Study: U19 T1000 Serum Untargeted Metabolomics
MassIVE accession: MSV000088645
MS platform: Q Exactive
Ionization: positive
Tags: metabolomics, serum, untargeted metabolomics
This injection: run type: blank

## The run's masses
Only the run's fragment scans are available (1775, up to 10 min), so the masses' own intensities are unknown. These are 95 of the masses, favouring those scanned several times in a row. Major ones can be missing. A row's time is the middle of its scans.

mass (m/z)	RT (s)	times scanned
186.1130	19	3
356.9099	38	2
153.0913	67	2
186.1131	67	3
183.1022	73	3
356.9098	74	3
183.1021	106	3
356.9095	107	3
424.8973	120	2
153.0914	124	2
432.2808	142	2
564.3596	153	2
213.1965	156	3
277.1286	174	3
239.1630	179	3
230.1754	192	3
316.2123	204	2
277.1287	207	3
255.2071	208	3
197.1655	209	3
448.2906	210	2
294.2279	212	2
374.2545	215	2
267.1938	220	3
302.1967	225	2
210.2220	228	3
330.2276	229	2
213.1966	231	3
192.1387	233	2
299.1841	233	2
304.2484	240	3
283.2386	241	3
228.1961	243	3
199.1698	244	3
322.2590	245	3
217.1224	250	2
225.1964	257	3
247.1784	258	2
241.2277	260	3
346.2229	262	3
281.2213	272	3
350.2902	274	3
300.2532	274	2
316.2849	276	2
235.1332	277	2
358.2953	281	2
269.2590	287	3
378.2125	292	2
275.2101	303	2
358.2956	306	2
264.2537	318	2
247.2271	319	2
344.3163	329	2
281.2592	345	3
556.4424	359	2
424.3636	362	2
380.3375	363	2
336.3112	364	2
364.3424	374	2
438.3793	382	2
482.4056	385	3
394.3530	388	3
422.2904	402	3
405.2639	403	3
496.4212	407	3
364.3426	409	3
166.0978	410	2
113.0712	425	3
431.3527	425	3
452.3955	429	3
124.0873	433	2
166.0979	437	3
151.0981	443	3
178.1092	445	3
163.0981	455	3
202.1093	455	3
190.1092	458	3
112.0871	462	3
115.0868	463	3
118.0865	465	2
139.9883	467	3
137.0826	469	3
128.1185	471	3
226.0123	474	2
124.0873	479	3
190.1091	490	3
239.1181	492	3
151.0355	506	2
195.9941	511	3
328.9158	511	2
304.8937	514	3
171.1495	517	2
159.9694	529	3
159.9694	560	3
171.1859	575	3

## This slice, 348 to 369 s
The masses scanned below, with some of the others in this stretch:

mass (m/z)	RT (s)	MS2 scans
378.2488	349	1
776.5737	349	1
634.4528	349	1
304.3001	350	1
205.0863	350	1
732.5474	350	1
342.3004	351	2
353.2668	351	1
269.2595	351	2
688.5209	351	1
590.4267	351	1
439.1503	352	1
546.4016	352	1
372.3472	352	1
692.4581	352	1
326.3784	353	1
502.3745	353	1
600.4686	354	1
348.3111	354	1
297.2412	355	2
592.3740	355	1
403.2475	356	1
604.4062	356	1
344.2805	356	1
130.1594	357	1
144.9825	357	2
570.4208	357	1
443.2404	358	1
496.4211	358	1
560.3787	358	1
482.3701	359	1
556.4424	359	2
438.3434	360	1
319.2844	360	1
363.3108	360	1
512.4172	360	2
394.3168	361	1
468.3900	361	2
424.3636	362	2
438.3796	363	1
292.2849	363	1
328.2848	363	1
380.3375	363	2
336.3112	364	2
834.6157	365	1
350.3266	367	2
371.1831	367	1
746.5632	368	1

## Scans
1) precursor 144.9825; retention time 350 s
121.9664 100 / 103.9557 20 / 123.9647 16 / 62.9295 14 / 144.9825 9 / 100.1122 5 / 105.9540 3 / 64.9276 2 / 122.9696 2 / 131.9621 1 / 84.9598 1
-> Likely inorganic or metal-containing ion. (p = 0.80)

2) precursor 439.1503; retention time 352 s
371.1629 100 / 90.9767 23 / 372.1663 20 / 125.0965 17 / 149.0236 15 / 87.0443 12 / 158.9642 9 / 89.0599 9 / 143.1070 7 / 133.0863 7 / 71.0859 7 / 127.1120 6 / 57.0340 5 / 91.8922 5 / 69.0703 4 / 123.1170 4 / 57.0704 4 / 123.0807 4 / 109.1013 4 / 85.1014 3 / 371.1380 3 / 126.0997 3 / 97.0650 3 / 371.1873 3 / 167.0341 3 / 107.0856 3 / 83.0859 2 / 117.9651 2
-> Small ions: 143.1070 C8H15O2+, 133.0863 C6H13O3+, 127.1120 C8H15O+, 125.0965 C8H13O+, 89.0599 C4H9O2+, 87.0443 C4H7O2+, 71.0859 C5H11+.

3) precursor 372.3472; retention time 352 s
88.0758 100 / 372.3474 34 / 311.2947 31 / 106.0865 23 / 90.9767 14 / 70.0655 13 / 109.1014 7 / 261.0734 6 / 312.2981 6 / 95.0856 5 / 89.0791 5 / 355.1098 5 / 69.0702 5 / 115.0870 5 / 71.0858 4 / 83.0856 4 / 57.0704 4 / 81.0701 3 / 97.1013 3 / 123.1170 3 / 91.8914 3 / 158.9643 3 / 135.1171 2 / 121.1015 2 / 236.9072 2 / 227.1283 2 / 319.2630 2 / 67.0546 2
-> Likely formula C22H45NO3 ([M+H]+, ion C22H46NO3+). (p = 0.87).
Peak formulas, by exact mass: 372.3474 precursor; 311.2947 C20H39O2+; 109.1014 C8H13+; 106.0865 C4H12NO2+; 95.0856 C7H11+; 88.0758 C4H10NO+; 83.0856 C6H11+; 71.0858 C5H11+; 70.0655 C4H8N+; 69.0702 C5H9+

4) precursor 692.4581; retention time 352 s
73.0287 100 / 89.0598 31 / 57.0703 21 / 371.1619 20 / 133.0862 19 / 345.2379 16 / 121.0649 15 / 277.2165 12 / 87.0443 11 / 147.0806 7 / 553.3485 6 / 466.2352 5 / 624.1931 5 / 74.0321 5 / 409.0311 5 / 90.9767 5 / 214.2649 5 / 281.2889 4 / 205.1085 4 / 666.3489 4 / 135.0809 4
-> Likely formula C35H62O12 ([M+NH4]+, ion C35H66NO12+). (p = 0.87). Class: Benzene and substituted derivatives.
Candidates for C35H62O12 [M+NH4]+, with the chance of each: 0.15 CC(C)(C)CC(C)(C)c1ccc(OCCOCCOCCOCCOCCOCCOCCOCCOCCOCCOC=O)cc1 (in silico); 0.85 not listed
Peak formulas, by exact mass: 277.2165 C18H29O2+; 147.0806 C10H11O+; 133.0862 C6H13O3+; 121.0649 C8H9O+; 89.0598 C4H9O2+; 87.0443 C4H7O2+; 73.0287 C3H5O2+; 57.0703 C4H9+

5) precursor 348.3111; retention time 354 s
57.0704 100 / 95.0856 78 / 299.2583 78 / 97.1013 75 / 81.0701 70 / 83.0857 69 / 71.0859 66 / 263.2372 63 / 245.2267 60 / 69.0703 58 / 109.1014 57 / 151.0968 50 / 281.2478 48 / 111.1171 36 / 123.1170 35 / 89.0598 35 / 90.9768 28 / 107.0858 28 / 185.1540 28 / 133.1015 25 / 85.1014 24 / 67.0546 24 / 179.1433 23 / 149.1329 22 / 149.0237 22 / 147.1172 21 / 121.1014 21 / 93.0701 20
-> Likely formula C19H38O4 ([M+NH4]+, ion C19H42NO4+). (p = 0.99).
Candidates for C19H38O4 [M+NH4]+, with the chance of each: 0.05 10-hydroxy-9-methoxyoctadecanoic acid, CCCCCCCCC(O)C(CCCCCCCC(=O)O)OC; 0.05 9-hydroxy-10-methoxyoctadecanoic acid, CCCCCCCCC(OC)C(O)CCCCCCCC(=O)O; 0.90 not listed
Peak formulas, by exact mass: 299.2583 C18H35O3+; 281.2478 C18H33O2+; 263.2372 C18H31O+; 245.2267 C18H29+; 185.1540 C11H21O2+; 179.1433 C12H19O+; 151.0968 C6H15O4+; 149.1329 C11H17+; 147.1172 C11H15+; 133.1015 C10H13+; 123.1170 C9H15+; 121.1014 C9H13+; 111.1171 C8H15+; 109.1014 C8H13+; 107.0858 C8H11+; 97.1013 C7H13+; 95.0856 C7H11+; 93.0701 C7H9+; 85.1014 C6H13+; 83.0857 C6H11+; 81.0701 C6H9+; 71.0859 C5H11+; 69.0703 C5H9+; 67.0546 C5H7+; 57.0704 C4H9+

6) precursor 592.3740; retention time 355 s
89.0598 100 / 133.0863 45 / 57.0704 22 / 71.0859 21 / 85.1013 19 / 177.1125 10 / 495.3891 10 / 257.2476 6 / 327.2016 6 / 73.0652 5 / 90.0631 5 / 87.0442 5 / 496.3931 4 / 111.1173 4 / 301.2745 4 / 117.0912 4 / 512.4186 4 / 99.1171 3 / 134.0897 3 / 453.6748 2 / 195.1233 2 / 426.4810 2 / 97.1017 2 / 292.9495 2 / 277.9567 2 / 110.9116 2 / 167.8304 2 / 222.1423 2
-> [M+NH4]+ of C26H54O11S; a weak lead is CCCCCCCCCCCCOCCOCCOCCOCCOCCOCCOCCOS(=O)(=O)O or something close to it. (p = 0.63).
Peak formulas, by exact mass: 495.3891 C26H55O8+; 327.2016 C14H31O8+; 301.2745 C18H37O3+; 257.2476 C16H33O2+; 177.1125 C8H17O4+; 133.0863 C6H13O3+; 117.0912 C6H13O2+; 111.1173 C8H15+; 89.0598 C4H9O2+; 87.0442 C4H7O2+; 85.1013 C6H13+; 73.0652 C4H9O+; 71.0859 C5H11+; 57.0704 C4H9+

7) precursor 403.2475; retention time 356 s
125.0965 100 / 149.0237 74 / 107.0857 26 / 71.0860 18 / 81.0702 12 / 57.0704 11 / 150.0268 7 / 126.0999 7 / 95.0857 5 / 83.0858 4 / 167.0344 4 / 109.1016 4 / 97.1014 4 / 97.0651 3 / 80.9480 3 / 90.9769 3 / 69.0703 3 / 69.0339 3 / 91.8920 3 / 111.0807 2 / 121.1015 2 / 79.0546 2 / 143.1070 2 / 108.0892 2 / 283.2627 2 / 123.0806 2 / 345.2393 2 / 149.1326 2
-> Likely formula C24H34O5 ([M+H]+, ion C24H35O5+). (p = 0.85).
Peak formulas, by exact mass: 149.0237 C8H5O3+; 125.0965 C8H13O+; 107.0857 C8H11+; 95.0857 C7H11+; 83.0858 C6H11+; 81.0702 C6H9+; 71.0860 C5H11+; 57.0704 C4H9+

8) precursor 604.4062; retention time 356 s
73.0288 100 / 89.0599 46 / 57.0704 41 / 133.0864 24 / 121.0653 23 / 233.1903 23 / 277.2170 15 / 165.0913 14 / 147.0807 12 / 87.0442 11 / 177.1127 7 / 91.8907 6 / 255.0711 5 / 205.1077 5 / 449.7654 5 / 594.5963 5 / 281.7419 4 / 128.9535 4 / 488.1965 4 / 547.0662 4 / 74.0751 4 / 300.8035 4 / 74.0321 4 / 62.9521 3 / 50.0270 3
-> Likely formula C31H54O10 ([M+NH4]+, ion C31H58NO10+). (p = 0.76).
Candidates for C31H54O10 [M+NH4]+, with the chance of each: 0.17 CC(C)(C)CC(C)(C)c1ccc(OCCOCCOCCOCCOCCOCCOCCOCCOC=O)cc1 (in silico); 0.83 not listed
Peak formulas, by exact mass: 277.2170 C18H29O2+; 255.0711 C8H15O9+; 233.1903 C16H25O+; 205.1077 C9H17O5+; 177.1127 C8H17O4+; 165.0913 C10H13O2+; 147.0807 C10H11O+; 133.0864 C6H13O3+; 121.0653 C8H9O+; 89.0599 C4H9O2+; 87.0442 C4H7O2+; 73.0288 C3H5O2+; 57.0704 C4H9+

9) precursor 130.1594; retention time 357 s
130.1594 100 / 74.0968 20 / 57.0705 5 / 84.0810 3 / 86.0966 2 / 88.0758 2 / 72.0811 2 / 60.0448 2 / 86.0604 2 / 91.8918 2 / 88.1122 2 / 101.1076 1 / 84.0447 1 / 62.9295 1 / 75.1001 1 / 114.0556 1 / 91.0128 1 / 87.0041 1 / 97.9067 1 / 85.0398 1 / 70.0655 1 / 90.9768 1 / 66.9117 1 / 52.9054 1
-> Ion formula C8H20N+; adduct and structure open. (p = 1.00). Class: Organonitrogen compounds.
Peak formulas, by exact mass: 130.1594 precursor; 88.1122 C5H14N+; 86.0966 C5H12N+; 74.0968 C4H12N+; 72.0811 C4H10N+; 57.0705 C4H9+

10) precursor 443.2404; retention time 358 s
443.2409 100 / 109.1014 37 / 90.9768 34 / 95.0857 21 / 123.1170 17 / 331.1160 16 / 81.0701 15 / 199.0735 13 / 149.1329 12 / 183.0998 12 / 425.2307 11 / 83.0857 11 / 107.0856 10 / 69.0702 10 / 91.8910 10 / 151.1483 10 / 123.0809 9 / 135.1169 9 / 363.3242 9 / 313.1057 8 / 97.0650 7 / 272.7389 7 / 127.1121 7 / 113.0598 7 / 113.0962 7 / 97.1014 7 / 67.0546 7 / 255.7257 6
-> Best ion formula, uncertain: C24H36NaO6+. (p = 0.81).
Peak formulas, by exact mass: 443.2409 precursor; 425.2307 C24H34NaO5+; 331.1160 C16H20NaO6+; 313.1057 C16H18NaO5+; 199.0735 C11H12NaO2+; 183.0998 C8H16NaO3+; 151.1483 C11H19+; 149.1329 C11H17+; 135.1169 C10H15+; 127.1121 C8H15O+; 123.1170 C9H15+; 113.0962 C7H13O+; 113.0598 C6H9O2+; 109.1014 C8H13+; 107.0856 C8H11+; 97.1014 C7H13+; 97.0650 C6H9O+; 95.0857 C7H11+; 83.0857 C6H11+; 81.0701 C6H9+; 69.0702 C5H9+; 67.0546 C5H7+

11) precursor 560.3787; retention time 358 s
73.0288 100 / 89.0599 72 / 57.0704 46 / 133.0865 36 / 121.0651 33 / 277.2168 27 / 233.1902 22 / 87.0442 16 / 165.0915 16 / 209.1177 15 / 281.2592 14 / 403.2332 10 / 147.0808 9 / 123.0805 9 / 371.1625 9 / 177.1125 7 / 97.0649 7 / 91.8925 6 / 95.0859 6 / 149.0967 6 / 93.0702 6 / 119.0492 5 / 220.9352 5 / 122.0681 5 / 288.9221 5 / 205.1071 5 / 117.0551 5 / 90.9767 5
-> Likely formula C29H50O9 ([M+NH4]+, ion C29H54NO9+). (p = 0.81). Class: Benzene and substituted derivatives.
Candidates for C29H50O9 [M+NH4]+, with the chance of each: 0.16 CC(C)(C)CC(C)(C)c1ccc(OCCOCCOCCOCCOCCOCCOCCOC=O)cc1 (in silico); 0.84 not listed
Peak formulas, by exact mass: 403.2332 C20H35O8+; 277.2168 C18H29O2+; 233.1902 C16H25O+; 209.1177 C12H17O3+; 205.1071 C9H17O5+; 177.1125 C8H17O4+; 165.0915 C10H13O2+; 149.0967 C10H13O+; 147.0808 C10H11O+; 133.0865 C6H13O3+; 121.0651 C8H9O+; 119.0492 C8H7O+; 117.0551 C5H9O3+; 97.0649 C6H9O+; 95.0859 C7H11+; 93.0702 C7H9+; 89.0599 C4H9O2+; 87.0442 C4H7O2+; 73.0288 C3H5O2+; 57.0704 C4H9+

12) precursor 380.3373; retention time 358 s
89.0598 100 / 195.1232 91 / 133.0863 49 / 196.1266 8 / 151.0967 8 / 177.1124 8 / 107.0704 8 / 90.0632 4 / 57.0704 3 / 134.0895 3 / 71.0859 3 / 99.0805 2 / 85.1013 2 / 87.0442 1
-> [M+NH4]+ of C20H42O5; a weak lead is 3,6,9,12-Tetraoxatetracosan-1-ol, CCCCCCCCCCCCOCCOCCOCCOCCO or something close to it. (p = 0.69).
Peak formulas, by exact mass: 195.1232 C8H19O5+; 151.0967 C6H15O4+; 107.0704 C4H11O3+

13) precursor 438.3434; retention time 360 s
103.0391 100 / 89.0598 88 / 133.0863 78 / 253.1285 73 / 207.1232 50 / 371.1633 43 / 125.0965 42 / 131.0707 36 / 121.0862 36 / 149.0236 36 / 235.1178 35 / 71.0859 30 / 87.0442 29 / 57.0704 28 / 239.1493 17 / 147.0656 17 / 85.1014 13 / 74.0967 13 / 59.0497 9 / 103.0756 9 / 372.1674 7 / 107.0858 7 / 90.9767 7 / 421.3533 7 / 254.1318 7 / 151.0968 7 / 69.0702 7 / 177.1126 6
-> Likely formula C22H44O7 ([M+NH4]+, ion C22H48NO7+). (p = 0.89).
Candidates for C22H44O7 [M+NH4]+, with the chance of each: 0.15 3,6,9,12,15-Pentaoxaheptacosanoicacid, CCCCCCCCCCCCOCCOCCOCCOCCOCC(=O)O; 0.04 CCCCCCCCCCCCOC(=O)COCCOCCOCCOCCO (in silico); 0.81 not listed
Peak formulas, by exact mass: 253.1285 C10H21O7+; 239.1493 C10H23O6+; 235.1178 C10H19O6+; 207.1232 C9H19O5+; 177.1126 C8H17O4+; 151.0968 C6H15O4+; 147.0656 C6H11O4+; 133.0863 C6H13O3+; 131.0707 C6H11O3+; 125.0965 C8H13O+; 121.0862 C5H13O3+; 107.0858 C8H11+; 103.0756 C5H11O2+; 103.0391 C4H7O3+; 89.0598 C4H9O2+; 87.0442 C4H7O2+; 85.1014 C6H13+; 71.0859 C5H11+; 69.0702 C5H9+; 59.0497 C3H7O+; 57.0704 C4H9+

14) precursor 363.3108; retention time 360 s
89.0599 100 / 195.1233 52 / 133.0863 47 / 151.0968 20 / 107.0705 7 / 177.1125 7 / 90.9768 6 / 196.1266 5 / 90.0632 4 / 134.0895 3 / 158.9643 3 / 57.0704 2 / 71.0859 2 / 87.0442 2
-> Elutes with scan 12, and the two masses fit one molecule, C20H42O5, as [M+NH4]+ there and [M+H]+ here. So this ion is probably C20H43O5+.
Peak formulas, by exact mass: 195.1233 C8H19O5+; 151.0968 C6H15O4+; 107.0705 C4H11O3+

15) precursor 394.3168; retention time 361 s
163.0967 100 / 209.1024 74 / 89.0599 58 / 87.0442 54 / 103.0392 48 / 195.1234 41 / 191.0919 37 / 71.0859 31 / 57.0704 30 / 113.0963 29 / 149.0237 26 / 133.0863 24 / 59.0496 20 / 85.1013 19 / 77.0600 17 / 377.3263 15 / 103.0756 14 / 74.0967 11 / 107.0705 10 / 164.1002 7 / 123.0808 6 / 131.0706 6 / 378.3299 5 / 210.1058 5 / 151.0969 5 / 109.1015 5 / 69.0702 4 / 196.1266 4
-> Likely formula C20H40O6 ([M+NH4]+, ion C20H44NO6+). (p = 0.94).
Peak formulas, by exact mass: 209.1024 C8H17O6+; 195.1234 C8H19O5+; 191.0919 C8H15O5+; 163.0967 C7H15O4+; 151.0969 C6H15O4+; 133.0863 C6H13O3+; 131.0706 C6H11O3+; 113.0963 C7H13O+; 109.1015 C8H13+; 107.0705 C4H11O3+; 103.0756 C5H11O2+; 103.0392 C4H7O3+; 89.0599 C4H9O2+; 87.0442 C4H7O2+; 85.1013 C6H13+; 77.0600 C3H9O2+; 71.0859 C5H11+; 69.0702 C5H9+; 59.0496 C3H7O+; 57.0704 C4H9+

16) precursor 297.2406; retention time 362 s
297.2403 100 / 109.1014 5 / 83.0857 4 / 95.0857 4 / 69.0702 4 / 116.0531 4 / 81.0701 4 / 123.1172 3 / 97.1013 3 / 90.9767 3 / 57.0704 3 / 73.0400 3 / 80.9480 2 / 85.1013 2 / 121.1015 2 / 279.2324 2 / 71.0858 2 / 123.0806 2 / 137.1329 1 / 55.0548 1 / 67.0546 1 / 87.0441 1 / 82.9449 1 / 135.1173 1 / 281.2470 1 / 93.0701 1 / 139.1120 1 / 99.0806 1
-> Likely formula C16H34O3 ([M+Na]+, ion C16H34NaO3+). This ion alone may not settle the call. (p = 0.80).
Peak formulas, by exact mass: 297.2403 precursor; 139.1120 C9H15O+; 137.1329 C10H17+; 135.1173 C10H15+; 123.1172 C9H15+; 121.1015 C9H13+; 109.1014 C8H13+; 99.0806 C6H11O+; 97.1013 C7H13+; 95.0857 C7H11+; 93.0701 C7H9+; 87.0441 C4H7O2+; 85.1013 C6H13+; 83.0857 C6H11+; 81.0701 C6H9+; 71.0858 C5H11+; 69.0702 C5H9+; 67.0546 C5H7+; 57.0704 C4H9+; 55.0548 C4H7+

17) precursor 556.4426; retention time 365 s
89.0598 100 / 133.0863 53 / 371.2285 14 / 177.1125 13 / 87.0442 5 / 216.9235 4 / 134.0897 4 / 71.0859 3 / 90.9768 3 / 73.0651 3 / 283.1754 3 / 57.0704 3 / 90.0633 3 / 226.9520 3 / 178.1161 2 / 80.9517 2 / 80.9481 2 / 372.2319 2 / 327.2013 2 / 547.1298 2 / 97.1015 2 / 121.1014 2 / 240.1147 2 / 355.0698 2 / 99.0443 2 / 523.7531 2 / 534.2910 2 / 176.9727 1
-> Likely Octaethylene glycol monododecyl ether, CCCCCCCCCCCCOCCOCCOCCOCCOCCOCCOCCOCCO or a close isomer (C28H58O9, [M+NH4]+). (p = 0.72).
Peak formulas, by exact mass: 371.2285 C16H35O9+; 177.1125 C8H17O4+; 133.0863 C6H13O3+; 89.0598 C4H9O2+; 87.0442 C4H7O2+

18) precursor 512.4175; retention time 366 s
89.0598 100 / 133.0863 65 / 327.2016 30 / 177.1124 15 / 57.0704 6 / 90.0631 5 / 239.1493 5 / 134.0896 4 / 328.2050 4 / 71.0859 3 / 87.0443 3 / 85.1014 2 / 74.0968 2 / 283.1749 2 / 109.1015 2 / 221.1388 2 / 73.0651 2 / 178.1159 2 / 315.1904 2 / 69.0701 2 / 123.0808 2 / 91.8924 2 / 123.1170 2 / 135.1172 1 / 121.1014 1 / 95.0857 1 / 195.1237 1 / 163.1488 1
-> Likely formula C26H54O8 ([M+NH4]+, ion C26H58NO8+). (p = 0.94).
Peak formulas, by exact mass: 327.2016 C14H31O8+; 239.1493 C10H23O6+; 177.1124 C8H17O4+; 133.0863 C6H13O3+; 89.0598 C4H9O2+; 57.0704 C4H9+

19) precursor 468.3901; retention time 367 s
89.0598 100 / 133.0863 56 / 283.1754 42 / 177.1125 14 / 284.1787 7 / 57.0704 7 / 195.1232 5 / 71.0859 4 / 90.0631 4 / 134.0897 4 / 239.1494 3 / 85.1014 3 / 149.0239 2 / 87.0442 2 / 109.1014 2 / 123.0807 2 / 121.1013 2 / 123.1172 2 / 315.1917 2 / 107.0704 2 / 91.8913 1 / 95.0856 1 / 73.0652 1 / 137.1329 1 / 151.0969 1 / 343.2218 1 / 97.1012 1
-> Likely formula C24H50O7 ([M+NH4]+, ion C24H54NO7+). (p = 0.83).
Candidates for C24H50O7 [M+NH4]+, with the chance of each: 0.38 Hexaethylene glycol monododecyl ether, CCCCCCCCCCCCOCCOCCOCCOCCOCCOCCO; 0.05 CCCCCCCCCCC(C)OCCOCCOCCOCCOCCOCCO (in silico); 0.57 not listed
Peak formulas, by exact mass: 283.1754 C12H27O7+; 195.1232 C8H19O5+; 71.0859 C5H11+; 57.0704 C4H9+

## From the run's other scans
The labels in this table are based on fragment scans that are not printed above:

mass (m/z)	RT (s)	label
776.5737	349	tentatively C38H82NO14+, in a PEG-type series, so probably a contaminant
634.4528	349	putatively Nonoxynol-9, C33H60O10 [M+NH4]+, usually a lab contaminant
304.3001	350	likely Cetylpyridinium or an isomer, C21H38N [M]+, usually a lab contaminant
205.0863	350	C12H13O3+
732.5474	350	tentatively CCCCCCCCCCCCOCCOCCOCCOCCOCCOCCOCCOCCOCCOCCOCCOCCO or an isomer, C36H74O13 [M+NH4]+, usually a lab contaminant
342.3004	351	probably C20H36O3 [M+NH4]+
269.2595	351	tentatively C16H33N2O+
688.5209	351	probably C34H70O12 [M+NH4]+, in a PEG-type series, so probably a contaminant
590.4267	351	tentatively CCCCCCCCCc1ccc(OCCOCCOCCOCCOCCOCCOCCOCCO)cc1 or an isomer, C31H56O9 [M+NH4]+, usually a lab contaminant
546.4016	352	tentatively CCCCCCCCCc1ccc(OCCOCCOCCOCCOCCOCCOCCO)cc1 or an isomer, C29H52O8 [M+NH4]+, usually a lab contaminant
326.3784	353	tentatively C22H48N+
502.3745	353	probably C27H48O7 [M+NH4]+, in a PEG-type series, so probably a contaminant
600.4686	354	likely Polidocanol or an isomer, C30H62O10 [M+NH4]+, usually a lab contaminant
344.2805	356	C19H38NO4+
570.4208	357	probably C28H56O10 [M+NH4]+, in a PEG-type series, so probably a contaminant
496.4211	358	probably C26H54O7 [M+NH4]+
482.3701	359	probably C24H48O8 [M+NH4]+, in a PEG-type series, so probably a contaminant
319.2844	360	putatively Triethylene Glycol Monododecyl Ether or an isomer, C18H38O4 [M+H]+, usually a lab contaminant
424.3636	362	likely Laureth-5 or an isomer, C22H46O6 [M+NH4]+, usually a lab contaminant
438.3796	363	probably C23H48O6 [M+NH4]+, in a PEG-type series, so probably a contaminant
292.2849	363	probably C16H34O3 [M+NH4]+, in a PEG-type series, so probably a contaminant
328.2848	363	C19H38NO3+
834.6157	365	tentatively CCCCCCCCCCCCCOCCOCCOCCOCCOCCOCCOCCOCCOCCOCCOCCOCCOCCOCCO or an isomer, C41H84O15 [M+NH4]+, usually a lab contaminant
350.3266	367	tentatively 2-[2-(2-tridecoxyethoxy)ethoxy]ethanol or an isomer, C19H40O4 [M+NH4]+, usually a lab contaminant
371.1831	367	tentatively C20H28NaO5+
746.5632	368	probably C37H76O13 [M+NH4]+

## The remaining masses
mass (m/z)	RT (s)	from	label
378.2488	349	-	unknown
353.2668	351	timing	probably [M+Na]+ of the molecule that gives 348.3111 (C19H38O4)
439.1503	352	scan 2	unknown
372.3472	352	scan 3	probably C22H45NO3 [M+H]+
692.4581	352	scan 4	probably C35H62O12 [M+NH4]+
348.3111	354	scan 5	probably C19H38O4 [M+NH4]+
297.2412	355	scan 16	probably C16H34O3 [M+Na]+
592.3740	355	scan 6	tentatively CCCCCCCCCCCCOCCOCCOCCOCCOCCOCCOCCOS(=O)(=O)O or an isomer, C26H54O11S [M+NH4]+, usually a lab contaminant
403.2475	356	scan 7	probably C24H34O5 [M+H]+
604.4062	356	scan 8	probably C31H54O10 [M+NH4]+
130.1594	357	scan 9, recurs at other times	C8H20N+ (perhaps background, or a peak's tail)
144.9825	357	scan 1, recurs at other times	probably an inorganic or metal-containing ion (perhaps background, or a peak's tail)
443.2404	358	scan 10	tentatively C24H36NaO6+
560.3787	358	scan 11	probably C29H50O9 [M+NH4]+
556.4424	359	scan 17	likely Octaethylene glycol monododecyl ether or an isomer, C28H58O9 [M+NH4]+, usually a lab contaminant
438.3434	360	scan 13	probably C22H44O7 [M+NH4]+, in a PEG-type series, so probably a contaminant
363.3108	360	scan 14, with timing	probably [M+H]+ of the molecule that gives 380.3375 (tentatively 3,6,9,12-Tetraoxatetracosan-1-ol or an isomer), usually a lab contaminant
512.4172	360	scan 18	probably C26H54O8 [M+NH4]+, in a PEG-type series, so probably a contaminant
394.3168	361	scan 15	probably C20H40O6 [M+NH4]+, in a PEG-type series, so probably a contaminant
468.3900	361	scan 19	probably C24H50O7 [M+NH4]+, in a PEG-type series, so probably a contaminant
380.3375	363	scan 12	tentatively 3,6,9,12-Tetraoxatetracosan-1-ol or an isomer, C20H42O5 [M+NH4]+, usually a lab contaminant
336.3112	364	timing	probably [M+NH4]+ of the molecule that gives 319.2844 (putatively Triethylene Glycol Monododecyl Ether or an isomer), usually a lab contaminant

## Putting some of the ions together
- At 354 s, 2 masses probably come from one molecule, C19H38O4: 348.3111 [M+NH4]+ and 353.2668 [M+Na]+.
- At 360 s, 2 masses probably come from one molecule, putatively Triethylene Glycol Monododecyl Ether or an isomer (C18H38O4), usually a lab contaminant: 319.2844 [M+H]+ and 336.3112 [M+NH4]+.
- At 363 s, 2 masses probably come from one molecule, tentatively 3,6,9,12-Tetraoxatetracosan-1-ol or an isomer (C20H42O5), usually a lab contaminant: 380.3375 [M+NH4]+ and 363.3108 [M+H]+.